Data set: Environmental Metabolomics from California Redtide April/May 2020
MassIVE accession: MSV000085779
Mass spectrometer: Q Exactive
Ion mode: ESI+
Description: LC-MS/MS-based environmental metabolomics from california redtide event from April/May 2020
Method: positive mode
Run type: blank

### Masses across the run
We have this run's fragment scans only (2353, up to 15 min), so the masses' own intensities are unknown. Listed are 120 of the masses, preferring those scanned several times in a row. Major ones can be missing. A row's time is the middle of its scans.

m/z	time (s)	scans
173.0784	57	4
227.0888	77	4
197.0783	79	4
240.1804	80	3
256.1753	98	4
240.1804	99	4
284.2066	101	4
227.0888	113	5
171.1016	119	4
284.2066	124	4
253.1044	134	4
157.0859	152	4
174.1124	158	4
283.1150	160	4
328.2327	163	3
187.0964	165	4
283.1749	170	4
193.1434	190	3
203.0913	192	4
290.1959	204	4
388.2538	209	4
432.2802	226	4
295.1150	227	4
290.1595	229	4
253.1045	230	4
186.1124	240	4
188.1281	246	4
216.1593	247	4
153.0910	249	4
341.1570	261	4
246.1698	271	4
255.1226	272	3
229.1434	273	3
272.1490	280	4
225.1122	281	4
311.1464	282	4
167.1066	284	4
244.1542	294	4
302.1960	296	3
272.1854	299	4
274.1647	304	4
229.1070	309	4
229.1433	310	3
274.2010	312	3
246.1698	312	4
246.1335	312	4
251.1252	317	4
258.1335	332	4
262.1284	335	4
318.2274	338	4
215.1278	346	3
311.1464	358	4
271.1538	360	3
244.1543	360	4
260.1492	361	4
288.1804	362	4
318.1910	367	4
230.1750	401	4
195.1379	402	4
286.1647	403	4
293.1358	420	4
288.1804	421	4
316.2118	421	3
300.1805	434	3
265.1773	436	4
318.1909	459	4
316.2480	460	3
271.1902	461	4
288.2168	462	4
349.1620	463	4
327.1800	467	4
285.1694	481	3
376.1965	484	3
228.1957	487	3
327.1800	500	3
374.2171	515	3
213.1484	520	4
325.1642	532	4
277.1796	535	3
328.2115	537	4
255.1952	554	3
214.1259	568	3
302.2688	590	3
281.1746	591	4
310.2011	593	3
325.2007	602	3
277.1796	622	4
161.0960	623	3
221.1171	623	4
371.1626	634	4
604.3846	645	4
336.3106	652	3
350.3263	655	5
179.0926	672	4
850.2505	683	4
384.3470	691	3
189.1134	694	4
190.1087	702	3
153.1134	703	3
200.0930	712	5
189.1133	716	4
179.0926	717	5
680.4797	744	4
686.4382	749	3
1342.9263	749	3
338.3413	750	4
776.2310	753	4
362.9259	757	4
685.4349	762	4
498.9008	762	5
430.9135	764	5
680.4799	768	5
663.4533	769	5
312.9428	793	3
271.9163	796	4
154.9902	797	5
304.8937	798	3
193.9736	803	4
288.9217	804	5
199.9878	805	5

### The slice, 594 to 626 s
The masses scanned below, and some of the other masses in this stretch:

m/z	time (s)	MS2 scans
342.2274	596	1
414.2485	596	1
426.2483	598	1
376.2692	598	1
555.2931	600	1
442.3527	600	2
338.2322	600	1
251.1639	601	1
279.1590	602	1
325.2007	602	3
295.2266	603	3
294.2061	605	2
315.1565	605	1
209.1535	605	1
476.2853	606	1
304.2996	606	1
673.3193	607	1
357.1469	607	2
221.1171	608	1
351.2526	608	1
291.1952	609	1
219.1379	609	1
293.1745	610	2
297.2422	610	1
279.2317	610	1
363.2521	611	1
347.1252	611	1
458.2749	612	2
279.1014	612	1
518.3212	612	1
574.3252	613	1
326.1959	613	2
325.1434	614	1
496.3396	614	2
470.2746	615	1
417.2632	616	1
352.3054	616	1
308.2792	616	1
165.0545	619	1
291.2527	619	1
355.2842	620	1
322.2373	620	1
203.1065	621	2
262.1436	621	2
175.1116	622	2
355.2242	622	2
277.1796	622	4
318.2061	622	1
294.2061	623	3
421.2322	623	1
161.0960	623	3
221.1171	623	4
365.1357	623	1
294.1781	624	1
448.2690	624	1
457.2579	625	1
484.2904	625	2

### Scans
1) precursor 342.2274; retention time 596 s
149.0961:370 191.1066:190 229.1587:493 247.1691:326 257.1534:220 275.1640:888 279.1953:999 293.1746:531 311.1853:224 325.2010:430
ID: Likely formula C18H28O5 ([M+NH4]+, ion C18H32NO5+). Confidence 0.99.
Assigned peaks: 149.0961 C10H13O+ | 229.1587 C16H21O+ | 247.1691 C16H23O2+ | 279.1953 C17H27O3+ (loss of CH5NO2) | 293.1746 C17H25O4+ | 311.1853 C17H27O5+ (loss of CH5N) | 325.2010 C18H29O5+ (loss of NH3)

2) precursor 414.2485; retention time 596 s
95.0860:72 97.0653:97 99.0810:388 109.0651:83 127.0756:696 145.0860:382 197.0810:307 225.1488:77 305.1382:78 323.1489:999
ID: Best ion formula, uncertain: C21H36NO7+. Confidence 0.72.
Assigned peaks: 95.0860 C7H11+ | 97.0653 C6H9O+ | 99.0810 C6H11O+ | 109.0651 C7H9O+ | 127.0756 C7H11O2+ | 145.0860 C7H13O3+ | 197.0810 C10H13O4+ | 225.1488 C13H21O3+

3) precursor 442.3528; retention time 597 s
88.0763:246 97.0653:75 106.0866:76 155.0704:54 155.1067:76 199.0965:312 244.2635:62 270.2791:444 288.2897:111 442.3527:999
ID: Formula only (level 4): C25H47NO5, [M+H]+.
Assigned peaks: 88.0763 C4H10NO+ | 97.0653 C6H9O+ | 106.0866 C4H12NO2+ | 155.0704 C8H11O3+ | 155.1067 C9H15O2+ | 199.0965 C10H15O4+ | 244.2635 C15H34NO+ | 270.2791 C17H36NO+ | 288.2897 C17H38NO2+ | 442.3527 precursor

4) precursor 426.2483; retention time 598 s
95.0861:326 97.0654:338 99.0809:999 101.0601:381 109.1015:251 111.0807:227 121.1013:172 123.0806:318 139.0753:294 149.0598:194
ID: Likely formula C22H32O7 ([M+NH4]+, ion C22H36NO7+). Confidence 0.85.
Assigned peaks: 95.0861 C7H11+ | 97.0654 C6H9O+ | 99.0809 C6H11O+ | 101.0601 C5H9O2+ | 109.1015 C8H13+ | 111.0807 C7H11O+ | 139.0753 C8H11O2+ | 149.0598 C9H9O2+

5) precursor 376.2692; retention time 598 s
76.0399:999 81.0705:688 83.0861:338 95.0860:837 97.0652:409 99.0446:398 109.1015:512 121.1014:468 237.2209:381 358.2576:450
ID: Likely formula C19H37NO6 ([M+H]+, ion C19H38NO6+). Confidence 0.99. Class: Carboxylic acids and derivatives.
Assigned peaks: 76.0399 C2H6NO2+ | 81.0705 C6H9+ | 83.0861 C6H11+ | 95.0860 C7H11+ | 97.0652 C6H9O+ | 99.0446 C5H7O2+ | 109.1015 C8H13+

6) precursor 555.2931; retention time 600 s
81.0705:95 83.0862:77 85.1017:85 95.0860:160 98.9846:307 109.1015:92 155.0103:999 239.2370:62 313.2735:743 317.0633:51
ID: Likely the lipid LPI 16:0 (C25H49O12P, [M+H-H2O]+). Confidence 0.83.
Assigned peaks: 81.0705 C6H9+ | 83.0862 C6H11+ | 85.1017 C6H13+ | 95.0860 C7H11+ | 98.9846 H4O4P+ | 109.1015 C8H13+ | 155.0103 C3H8O5P+ | 239.2370 C16H31O+ | 317.0633 C9H18O10P+

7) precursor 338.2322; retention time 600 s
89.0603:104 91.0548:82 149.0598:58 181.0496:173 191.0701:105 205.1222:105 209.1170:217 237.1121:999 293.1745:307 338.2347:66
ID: Best ion formula, uncertain: C19H32NO4+. Confidence 0.80.
Assigned peaks: 91.0548 C7H7+ | 149.0598 C9H9O2+ | 181.0496 C9H9O4+ | 205.1222 C13H17O2+ | 209.1170 C12H17O3+ | 237.1121 C13H17O4+ | 338.2347 precursor

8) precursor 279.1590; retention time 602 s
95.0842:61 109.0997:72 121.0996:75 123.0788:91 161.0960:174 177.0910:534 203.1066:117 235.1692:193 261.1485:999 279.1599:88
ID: Likely formula C16H22O4 ([M+H]+, ion C16H23O4+). Confidence 0.86.
Assigned peaks: 161.0960 C11H13O+ | 177.0910 C11H13O2+ | 203.1066 C13H15O2+ (loss of C3H8O2) | 235.1692 C15H23O2+ (loss of CO2) | 261.1485 C16H21O3+ (loss of H2O) | 279.1599 precursor

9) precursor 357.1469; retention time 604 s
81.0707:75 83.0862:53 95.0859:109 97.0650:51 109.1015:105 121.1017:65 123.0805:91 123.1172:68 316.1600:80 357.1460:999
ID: Fragments with one fitting formula: 123.1172 C9H15+, 109.1015 C8H13+, 97.0650 C6H9O+, 95.0859 C7H11+, 83.0862 C6H11+, 81.0707 C6H9+.

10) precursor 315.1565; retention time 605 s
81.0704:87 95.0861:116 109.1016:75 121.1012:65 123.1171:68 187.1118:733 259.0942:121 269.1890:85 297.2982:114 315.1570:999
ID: Best ion formula, uncertain: C17H24NaO4+. Confidence 0.88.
Assigned peaks: 81.0704 C6H9+ | 95.0861 C7H11+ | 109.1016 C8H13+ | 123.1171 C9H15+ | 187.1118 C13H15O+ | 259.0942 C13H16NaO4+ (loss of C4H8) | 315.1570 precursor

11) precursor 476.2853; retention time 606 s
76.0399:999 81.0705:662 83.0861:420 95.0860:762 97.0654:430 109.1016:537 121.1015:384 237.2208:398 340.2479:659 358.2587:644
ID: Likely formula C23H41NO9 ([M+H]+, ion C23H42NO9+). Confidence 0.86.
Assigned peaks: 76.0399 C2H6NO2+ | 81.0705 C6H9+ | 83.0861 C6H11+ | 95.0860 C7H11+ | 97.0654 C6H9O+ | 109.1016 C8H13+ | 358.2587 C19H36NO5+

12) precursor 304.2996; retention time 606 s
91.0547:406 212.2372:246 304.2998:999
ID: Benzododecinium, CCCCCCCCCCCC[N+](C)(C)Cc1ccccc1 or a close isomer (C21H38N, [M]+). Confidence 0.97. Class: Benzene and substituted derivatives.
Assigned peaks: 91.0547 C7H7+ | 212.2372 C14H30N+ (loss of C7H8) | 304.2998 precursor

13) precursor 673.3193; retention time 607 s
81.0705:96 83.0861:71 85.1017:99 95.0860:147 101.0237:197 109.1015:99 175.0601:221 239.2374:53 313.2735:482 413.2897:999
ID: Lipid PI 20:1;O2 (C29H53O15P, [M+H]+); chains and positions are not fixed. Confidence 0.91.
Assigned peaks: 81.0705 C6H9+ | 83.0861 C6H11+ | 85.1017 C6H13+ | 95.0860 C7H11+ | 101.0237 C4H5O3+ | 109.1015 C8H13+ | 175.0601 C7H11O5+ | 239.2374 C16H31O+ | 413.2897 C23H41O6+

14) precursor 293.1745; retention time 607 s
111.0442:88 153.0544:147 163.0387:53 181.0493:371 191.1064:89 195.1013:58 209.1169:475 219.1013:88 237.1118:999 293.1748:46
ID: Likely formula C17H24O4 ([M+H]+, ion C17H25O4+).

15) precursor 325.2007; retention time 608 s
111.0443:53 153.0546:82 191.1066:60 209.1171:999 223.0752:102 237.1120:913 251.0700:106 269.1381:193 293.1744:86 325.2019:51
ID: Likely formula C18H28O5 ([M+H]+, ion C18H29O5+). Confidence 0.83.
Assigned peaks: 111.0443 C6H7O2+ | 153.0546 C8H9O3+ | 191.1066 C12H15O2+ | 209.1171 C12H17O3+ | 237.1120 C13H17O4+ (loss of C5H12O) | 325.2019 precursor

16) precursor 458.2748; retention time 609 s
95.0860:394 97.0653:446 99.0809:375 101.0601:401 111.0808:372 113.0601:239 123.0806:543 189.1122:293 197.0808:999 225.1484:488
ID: Likely formula C23H36O8 ([M+NH4]+, ion C23H40NO8+). Confidence 0.85.
Assigned peaks: 95.0860 C7H11+ | 97.0653 C6H9O+ | 99.0809 C6H11O+ | 101.0601 C5H9O2+ | 111.0808 C7H11O+ | 113.0601 C6H9O2+ | 189.1122 C9H17O4+ | 197.0808 C10H13O4+ | 225.1484 C13H21O3+

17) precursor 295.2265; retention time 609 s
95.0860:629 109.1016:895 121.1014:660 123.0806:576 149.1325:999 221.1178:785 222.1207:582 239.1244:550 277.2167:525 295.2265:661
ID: Ion formula C18H31O3+; adduct and structure open. This scan alone may not settle the call. Confidence 0.97.
Assigned peaks: 95.0860 C7H11+ | 109.1016 C8H13+ | 149.1325 C11H17+ | 277.2167 C18H29O2+ (loss of H2O) | 295.2265 precursor

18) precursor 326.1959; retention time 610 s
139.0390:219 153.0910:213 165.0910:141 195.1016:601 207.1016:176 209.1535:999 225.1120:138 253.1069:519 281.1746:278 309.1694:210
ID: Likely formula C17H24O5 ([M+NH4]+, ion C17H28NO5+). Confidence 0.87.
Assigned peaks: 139.0390 C7H7O3+ | 153.0910 C9H13O2+ | 165.0910 C10H13O2+ | 195.1016 C11H15O3+ | 207.1016 C12H15O3+ | 209.1535 C13H21O2+ | 225.1120 C12H17O4+ | 253.1069 C13H17O5+ (loss of C4H11N)

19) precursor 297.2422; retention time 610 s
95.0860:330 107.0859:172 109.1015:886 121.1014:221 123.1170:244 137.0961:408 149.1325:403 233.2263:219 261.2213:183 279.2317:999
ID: Likely formula C18H32O3 ([M+H]+, ion C18H33O3+). Confidence 0.76.
Assigned peaks: 95.0860 C7H11+ | 107.0859 C8H11+ | 109.1015 C8H13+ | 123.1170 C9H15+ | 149.1325 C11H17+ | 233.2263 C17H29+ (loss of CH2O2 + H2O) | 261.2213 C18H29O+ (loss of 2 H2O)

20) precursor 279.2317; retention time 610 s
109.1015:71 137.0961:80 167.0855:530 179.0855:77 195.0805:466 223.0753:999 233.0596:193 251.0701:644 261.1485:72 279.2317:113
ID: Ion formula C18H31O2+; adduct and structure open. This scan alone may not settle the call. Some main peaks are unassigned, so the spectrum may be mixed.

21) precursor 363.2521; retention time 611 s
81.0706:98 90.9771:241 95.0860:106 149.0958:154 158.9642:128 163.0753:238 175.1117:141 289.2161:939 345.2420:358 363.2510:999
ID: Losses from the precursor: H2O to 345.2420. Fragments with one fitting formula: 95.0860 C7H11+, 81.0706 C6H9+.

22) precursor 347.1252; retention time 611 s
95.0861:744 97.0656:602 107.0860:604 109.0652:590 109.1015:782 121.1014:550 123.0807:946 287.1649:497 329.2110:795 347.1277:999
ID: Appears at about the same time as scan 18, and the two masses fit one molecule, C17H24O5, as [M+NH4]+ there and [M+K]+ here. The ion is then C17H24KO5+.
Assigned peaks: 95.0861 C7H11+ | 97.0656 C6H9O+ | 107.0860 C8H11+ | 109.0652 C7H9O+ | 109.1015 C8H13+ | 347.1277 precursor

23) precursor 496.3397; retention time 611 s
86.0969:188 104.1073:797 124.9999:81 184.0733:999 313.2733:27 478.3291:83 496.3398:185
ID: Fragments are those of a lysophosphatidylcholine. Mass fits LPC 16:0, C24H50NO7P, as [M+H]+. Branching and the place of the chain on the backbone are not determined.
Assigned peaks: 86.0969 C5H12N+ | 104.1073 C5H14NO+ | 124.9999 C2H6O4P+ | 184.0733 C5H15NO4P+ | 478.3291 C24H49NO6P+ (loss of H2O) | 496.3398 precursor

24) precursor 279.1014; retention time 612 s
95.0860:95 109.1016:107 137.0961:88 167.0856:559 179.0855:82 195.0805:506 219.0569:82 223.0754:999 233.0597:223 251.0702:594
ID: Ion formula C18H15O3+; adduct and structure open. Confidence 0.99.
Assigned peaks: 167.0856 C13H11+ | 179.0855 C14H11+ | 195.0805 C14H11O+ (loss of C4H4O2) | 223.0754 C15H11O2+ (loss of C3H4O) | 233.0597 C16H9O2+ (loss of C2H6O) | 251.0702 C16H11O3+ (loss of C2H4)

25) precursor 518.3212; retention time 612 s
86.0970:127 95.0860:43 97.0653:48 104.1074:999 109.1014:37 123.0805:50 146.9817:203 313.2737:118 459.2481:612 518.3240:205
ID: Comes out with scan 23, and together they fit one molecule, C24H50NO7P, as [M+H]+ there and [M+Na]+ here. LPC 16:0, C24H50NO7P, [M+Na]+ (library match). Compound class: lysophosphatidylcholine.
Assigned peaks: 86.0970 C5H12N+ | 95.0860 C7H11+ | 104.1074 C5H14NO+ | 109.1014 C8H13+ | 146.9817 C2H5NaO4P+ | 313.2737 C19H37O3+ | 459.2481 C21H41NaO7P+ (loss of C3H9N) | 518.3240 precursor

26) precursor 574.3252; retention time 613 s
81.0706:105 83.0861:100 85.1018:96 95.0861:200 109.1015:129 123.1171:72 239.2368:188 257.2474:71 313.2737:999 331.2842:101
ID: A weak lead: SQMG 16:0, C25H48O11S, [M+NH4]+. Confidence 0.59.
Assigned peaks: 81.0706 C6H9+ | 83.0861 C6H11+ | 85.1018 C6H13+ | 95.0861 C7H11+ | 109.1015 C8H13+ | 123.1171 C9H15+ | 239.2368 C16H31O+ | 257.2474 C16H33O2+ | 313.2737 C19H37O3+ | 331.2842 C19H39O4+

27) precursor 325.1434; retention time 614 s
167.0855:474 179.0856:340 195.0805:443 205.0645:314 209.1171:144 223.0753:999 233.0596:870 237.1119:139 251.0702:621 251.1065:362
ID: Likely formula C20H20O4 ([M+H]+, ion C20H21O4+). Confidence 0.94.
Assigned peaks: 167.0855 C13H11+ | 179.0856 C14H11+ | 195.0805 C14H11O+ | 205.0645 C15H9O+ | 209.1171 C12H17O3+ | 223.0753 C15H11O2+ | 251.0702 C16H11O3+ (loss of C4H10O) | 251.1065 C17H15O2+ (loss of C3H6O2)
Candidates for C20H20O4 [M+H]+, with the chance of each: diethyl (E)-2,3-diphenylbut-2-enedioate, CCOC(=O)C(=C(C(=O)OCC)c1ccccc1)c1ccccc1 0.34 | other 0.66

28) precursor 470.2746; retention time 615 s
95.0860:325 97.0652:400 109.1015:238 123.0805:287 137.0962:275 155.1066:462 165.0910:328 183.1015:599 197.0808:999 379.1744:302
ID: Likely formula C24H36O8 ([M+NH4]+, ion C24H40NO8+). Confidence 0.87.
Assigned peaks: 95.0860 C7H11+ | 97.0652 C6H9O+ | 109.1015 C8H13+ | 155.1066 C9H15O2+ | 165.0910 C10H13O2+ | 183.1015 C10H15O3+ | 197.0808 C10H13O4+

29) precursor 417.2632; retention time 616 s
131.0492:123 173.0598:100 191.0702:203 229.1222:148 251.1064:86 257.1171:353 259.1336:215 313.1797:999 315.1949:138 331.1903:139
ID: Ion formula C25H37O5+; adduct and structure open. Confidence 1.00.
Assigned peaks: 131.0492 C9H7O+ | 173.0598 C11H9O2+ | 191.0702 C11H11O3+ | 229.1222 C15H17O2+ | 257.1171 C16H17O3+ | 259.1336 C16H19O3+ | 313.1797 C20H25O3+ | 331.1903 C20H27O4+ (loss of C5H10O)

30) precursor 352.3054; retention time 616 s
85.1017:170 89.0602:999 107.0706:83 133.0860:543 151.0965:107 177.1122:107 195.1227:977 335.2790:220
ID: Likely formula C18H38O5 ([M+NH4]+, ion C18H42NO5+). Confidence 0.99. Class: Organooxygen compounds.
Assigned peaks: 85.1017 C6H13+ | 107.0706 C4H11O3+ | 151.0965 C6H15O4+ | 195.1227 C8H19O5+
Candidates for C18H38O5 [M+NH4]+, with the chance of each: 2-[2-[2-(2-decoxyethoxy)ethoxy]ethoxy]ethanol, CCCCCCCCCCOCCOCCOCCOCCO 0.37 | 2-[2-[2-[2-(8-methylnonoxy)ethoxy]ethoxy]ethoxy]ethanol, CC(C)CCCCCCCOCCOCCOCCOCCO 0.05 | other 0.58

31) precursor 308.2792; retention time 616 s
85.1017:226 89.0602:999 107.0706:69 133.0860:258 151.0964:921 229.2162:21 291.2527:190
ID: Tentatively 2-[2-(2-decoxyethoxy)ethoxy]ethanol, CCCCCCCCCCOCCOCCOCCO or a related isomer (C16H34O4, [M+NH4]+). Confidence 0.56. Class: Organooxygen compounds.
Assigned peaks: 85.1017 C6H13+ | 107.0706 C4H11O3+ | 151.0964 C6H15O4+

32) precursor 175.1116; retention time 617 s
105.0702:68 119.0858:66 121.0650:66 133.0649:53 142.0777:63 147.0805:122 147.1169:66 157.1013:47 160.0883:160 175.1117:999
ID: Ion formula C12H15O+; adduct and structure open. Confidence 1.00.
Assigned peaks: 105.0702 C8H9+ (loss of C4H6O) | 119.0858 C9H11+ (loss of C3H4O) | 121.0650 C8H9O+ (loss of C4H6) | 133.0649 C9H9O+ (loss of C3H6) | 142.0777 C11H10+• | 147.0805 C10H11O+ (loss of C2H4) | 147.1169 C11H15+ (loss of CO) | 157.1013 C12H13+ (loss of H2O) | 160.0883 C11H12O+• | 175.1117 precursor

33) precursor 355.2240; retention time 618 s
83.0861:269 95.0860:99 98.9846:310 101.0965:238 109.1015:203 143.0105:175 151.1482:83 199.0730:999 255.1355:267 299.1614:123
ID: Likely formula C16H35O6P ([M+H]+, ion C16H36O6P+). Confidence 0.97. Class: Organic phosphoric acids and derivatives.
Assigned peaks: 83.0861 C6H11+ | 95.0860 C7H11+ | 98.9846 H4O4P+ | 101.0965 C6H13O+ | 109.1015 C8H13+ | 143.0105 C2H8O5P+ | 151.1482 C11H19+ | 199.0730 C6H16O5P+ | 255.1355 C10H24O5P+
Candidates for C16H35O6P [M+H]+, with the chance of each: CCCCOCCOP(=O)(OCCCC)OCCOCCCC (in silico) 0.22 | other 0.78

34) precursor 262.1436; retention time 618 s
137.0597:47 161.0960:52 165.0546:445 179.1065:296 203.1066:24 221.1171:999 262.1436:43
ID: Ion formula C15H20NO3+; adduct and structure open. Confidence 0.99.
Assigned peaks: 137.0597 C8H9O2+ | 161.0960 C11H13O+ | 165.0546 C9H9O3+ (loss of C6H11N) | 179.1065 C11H15O2+ (loss of C4H5NO) | 221.1171 C13H17O3+ (loss of C2H3N) | 262.1436 precursor

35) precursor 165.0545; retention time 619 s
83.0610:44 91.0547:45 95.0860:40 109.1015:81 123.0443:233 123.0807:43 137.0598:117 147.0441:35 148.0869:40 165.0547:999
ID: Ion formula C9H9O3+; adduct and structure open. Confidence 1.00.
Assigned peaks: 91.0547 C7H7+ (loss of C2H2O3) | 123.0443 C7H7O2+ (loss of C2H2O) | 137.0598 C8H9O2+ (loss of CO) | 147.0441 C9H7O2+ (loss of H2O) | 165.0547 precursor

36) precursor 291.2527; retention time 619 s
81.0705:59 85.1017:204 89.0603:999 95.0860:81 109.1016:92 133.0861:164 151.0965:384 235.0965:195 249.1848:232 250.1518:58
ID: Comes out with scan 31, and the two masses fit one molecule, C16H34O4, as [M+NH4]+ there and [M+H]+ here. The ion is then C16H35O4+.
Assigned peaks: 81.0705 C6H9+ | 85.1017 C6H13+ | 95.0860 C7H11+ | 109.1016 C8H13+ | 151.0965 C6H15O4+

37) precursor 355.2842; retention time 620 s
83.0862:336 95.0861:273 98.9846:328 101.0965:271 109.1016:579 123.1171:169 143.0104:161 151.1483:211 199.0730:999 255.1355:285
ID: Likely formula C21H38O4 ([M+H]+, ion C21H39O4+). Confidence 0.80.
Assigned peaks: 83.0862 C6H11+ | 95.0861 C7H11+ | 101.0965 C6H13O+ | 109.1016 C8H13+ | 123.1171 C9H15+ | 151.1483 C11H19+
Candidates for C21H38O4 [M+H]+, with the chance of each: CCC=CC(CC)CC(C)CC1(CC)CC(CC)C(CC(=O)O)OO1 0.10 | other 0.90

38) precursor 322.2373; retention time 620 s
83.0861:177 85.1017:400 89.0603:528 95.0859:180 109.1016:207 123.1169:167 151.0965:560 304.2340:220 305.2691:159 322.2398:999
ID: Likely formula C19H28O3 ([M+NH4]+, ion C19H32NO3+). Confidence 0.94.
Assigned peaks: 83.0861 C6H11+ | 85.1017 C6H13+ | 95.0859 C7H11+ | 109.1016 C8H13+ | 123.1169 C9H15+ | 322.2398 precursor

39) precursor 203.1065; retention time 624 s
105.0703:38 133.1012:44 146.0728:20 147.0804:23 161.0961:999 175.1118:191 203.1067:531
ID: Ion formula C13H15O2+; adduct and structure open. Confidence 1.00.
Assigned peaks: 133.1012 C10H13+ (loss of C3H2O2) | 161.0961 C11H13O+ (loss of C2H2O) | 175.1118 C12H15O+ (loss of CO) | 203.1067 precursor

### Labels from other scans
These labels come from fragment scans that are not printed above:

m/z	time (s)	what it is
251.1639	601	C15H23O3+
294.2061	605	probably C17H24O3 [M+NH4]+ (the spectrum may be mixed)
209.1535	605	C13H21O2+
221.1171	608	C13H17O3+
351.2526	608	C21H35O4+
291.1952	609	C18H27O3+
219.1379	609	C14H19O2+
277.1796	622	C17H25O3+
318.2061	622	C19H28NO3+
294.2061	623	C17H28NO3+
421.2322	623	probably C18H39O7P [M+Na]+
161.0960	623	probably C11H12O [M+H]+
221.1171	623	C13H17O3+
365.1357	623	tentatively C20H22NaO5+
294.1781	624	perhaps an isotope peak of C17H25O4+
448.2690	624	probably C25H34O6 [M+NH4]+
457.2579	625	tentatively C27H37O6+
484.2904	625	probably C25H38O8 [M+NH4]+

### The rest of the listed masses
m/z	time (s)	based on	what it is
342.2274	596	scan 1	probably C18H28O5 [M+NH4]+
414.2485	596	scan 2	tentatively C21H36NO7+
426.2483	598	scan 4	probably C22H32O7 [M+NH4]+
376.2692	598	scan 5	probably C19H37NO6 [M+H]+
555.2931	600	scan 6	likely LPI 16:0, C25H49O12P [M+H-H2O]+
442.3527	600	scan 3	probably C25H47NO5 [M+H]+
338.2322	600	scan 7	tentatively C19H32NO4+
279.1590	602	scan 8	probably C16H22O4 [M+H]+
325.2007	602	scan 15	probably C18H28O5 [M+H]+
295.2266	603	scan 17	probably C18H31O3+
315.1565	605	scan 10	tentatively C17H24NaO4+
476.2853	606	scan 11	probably C23H41NO9 [M+H]+
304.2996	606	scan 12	Benzododecinium or an isomer, C21H38N [M]+, usually a lab contaminant
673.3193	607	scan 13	PI 20:1;O2, C29H53O15P [M+H]+
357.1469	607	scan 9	unassigned
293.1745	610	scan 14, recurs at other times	probably C17H24O4 [M+H]+ (perhaps background, or a peak's tail)
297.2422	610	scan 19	probably C18H32O3 [M+H]+
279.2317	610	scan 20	probably C18H31O2+ (the spectrum may be mixed)
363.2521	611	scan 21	unassigned
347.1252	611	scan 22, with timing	probably C17H24O5 [M+K]+, though it may just be [M+Na]+ of the molecule that gives 325.1434 (C20H20O4)
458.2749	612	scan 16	probably C23H36O8 [M+NH4]+
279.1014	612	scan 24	C18H15O3+
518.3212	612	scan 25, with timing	probably [M+Na]+ of the molecule that gives 496.3396 (LPC 16:0)
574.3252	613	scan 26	tentatively SQMG 16:0, C25H48O11S [M+NH4]+
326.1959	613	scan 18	probably C17H24O5 [M+NH4]+
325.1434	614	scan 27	probably C20H20O4 [M+H]+
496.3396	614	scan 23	LPC 16:0, C24H50NO7P [M+H]+
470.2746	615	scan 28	probably C24H36O8 [M+NH4]+
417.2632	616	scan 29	C25H37O5+
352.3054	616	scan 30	probably C18H38O5 [M+NH4]+
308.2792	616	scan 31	tentatively 2-[2-(2-decoxyethoxy)ethoxy]ethanol or an isomer, C16H34O4 [M+NH4]+, usually a lab contaminant
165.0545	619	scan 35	C9H9O3+
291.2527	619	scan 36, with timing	probably [M+H]+ of the molecule that gives 308.2792 (tentatively 2-[2-(2-decoxyethoxy)ethoxy]ethanol or an isomer), usually a lab contaminant
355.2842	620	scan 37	probably C21H38O4 [M+H]+
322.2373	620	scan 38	probably C19H28O3 [M+NH4]+
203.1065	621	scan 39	C13H15O2+
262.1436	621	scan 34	C15H20NO3+
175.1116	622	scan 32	C12H15O+
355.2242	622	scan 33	probably C16H35O6P [M+H]+

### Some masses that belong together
- At 614 s, 2 masses probably come from one molecule, LPC 16:0 (C24H50NO7P): 496.3396 [M+H]+ and 518.3212 [M+Na]+.
- At 616 s, 2 masses probably come from one molecule, tentatively 2-[2-(2-decoxyethoxy)ethoxy]ethanol or an isomer (C16H34O4), usually a lab contaminant: 308.2792 [M+NH4]+ and 291.2527 [M+H]+.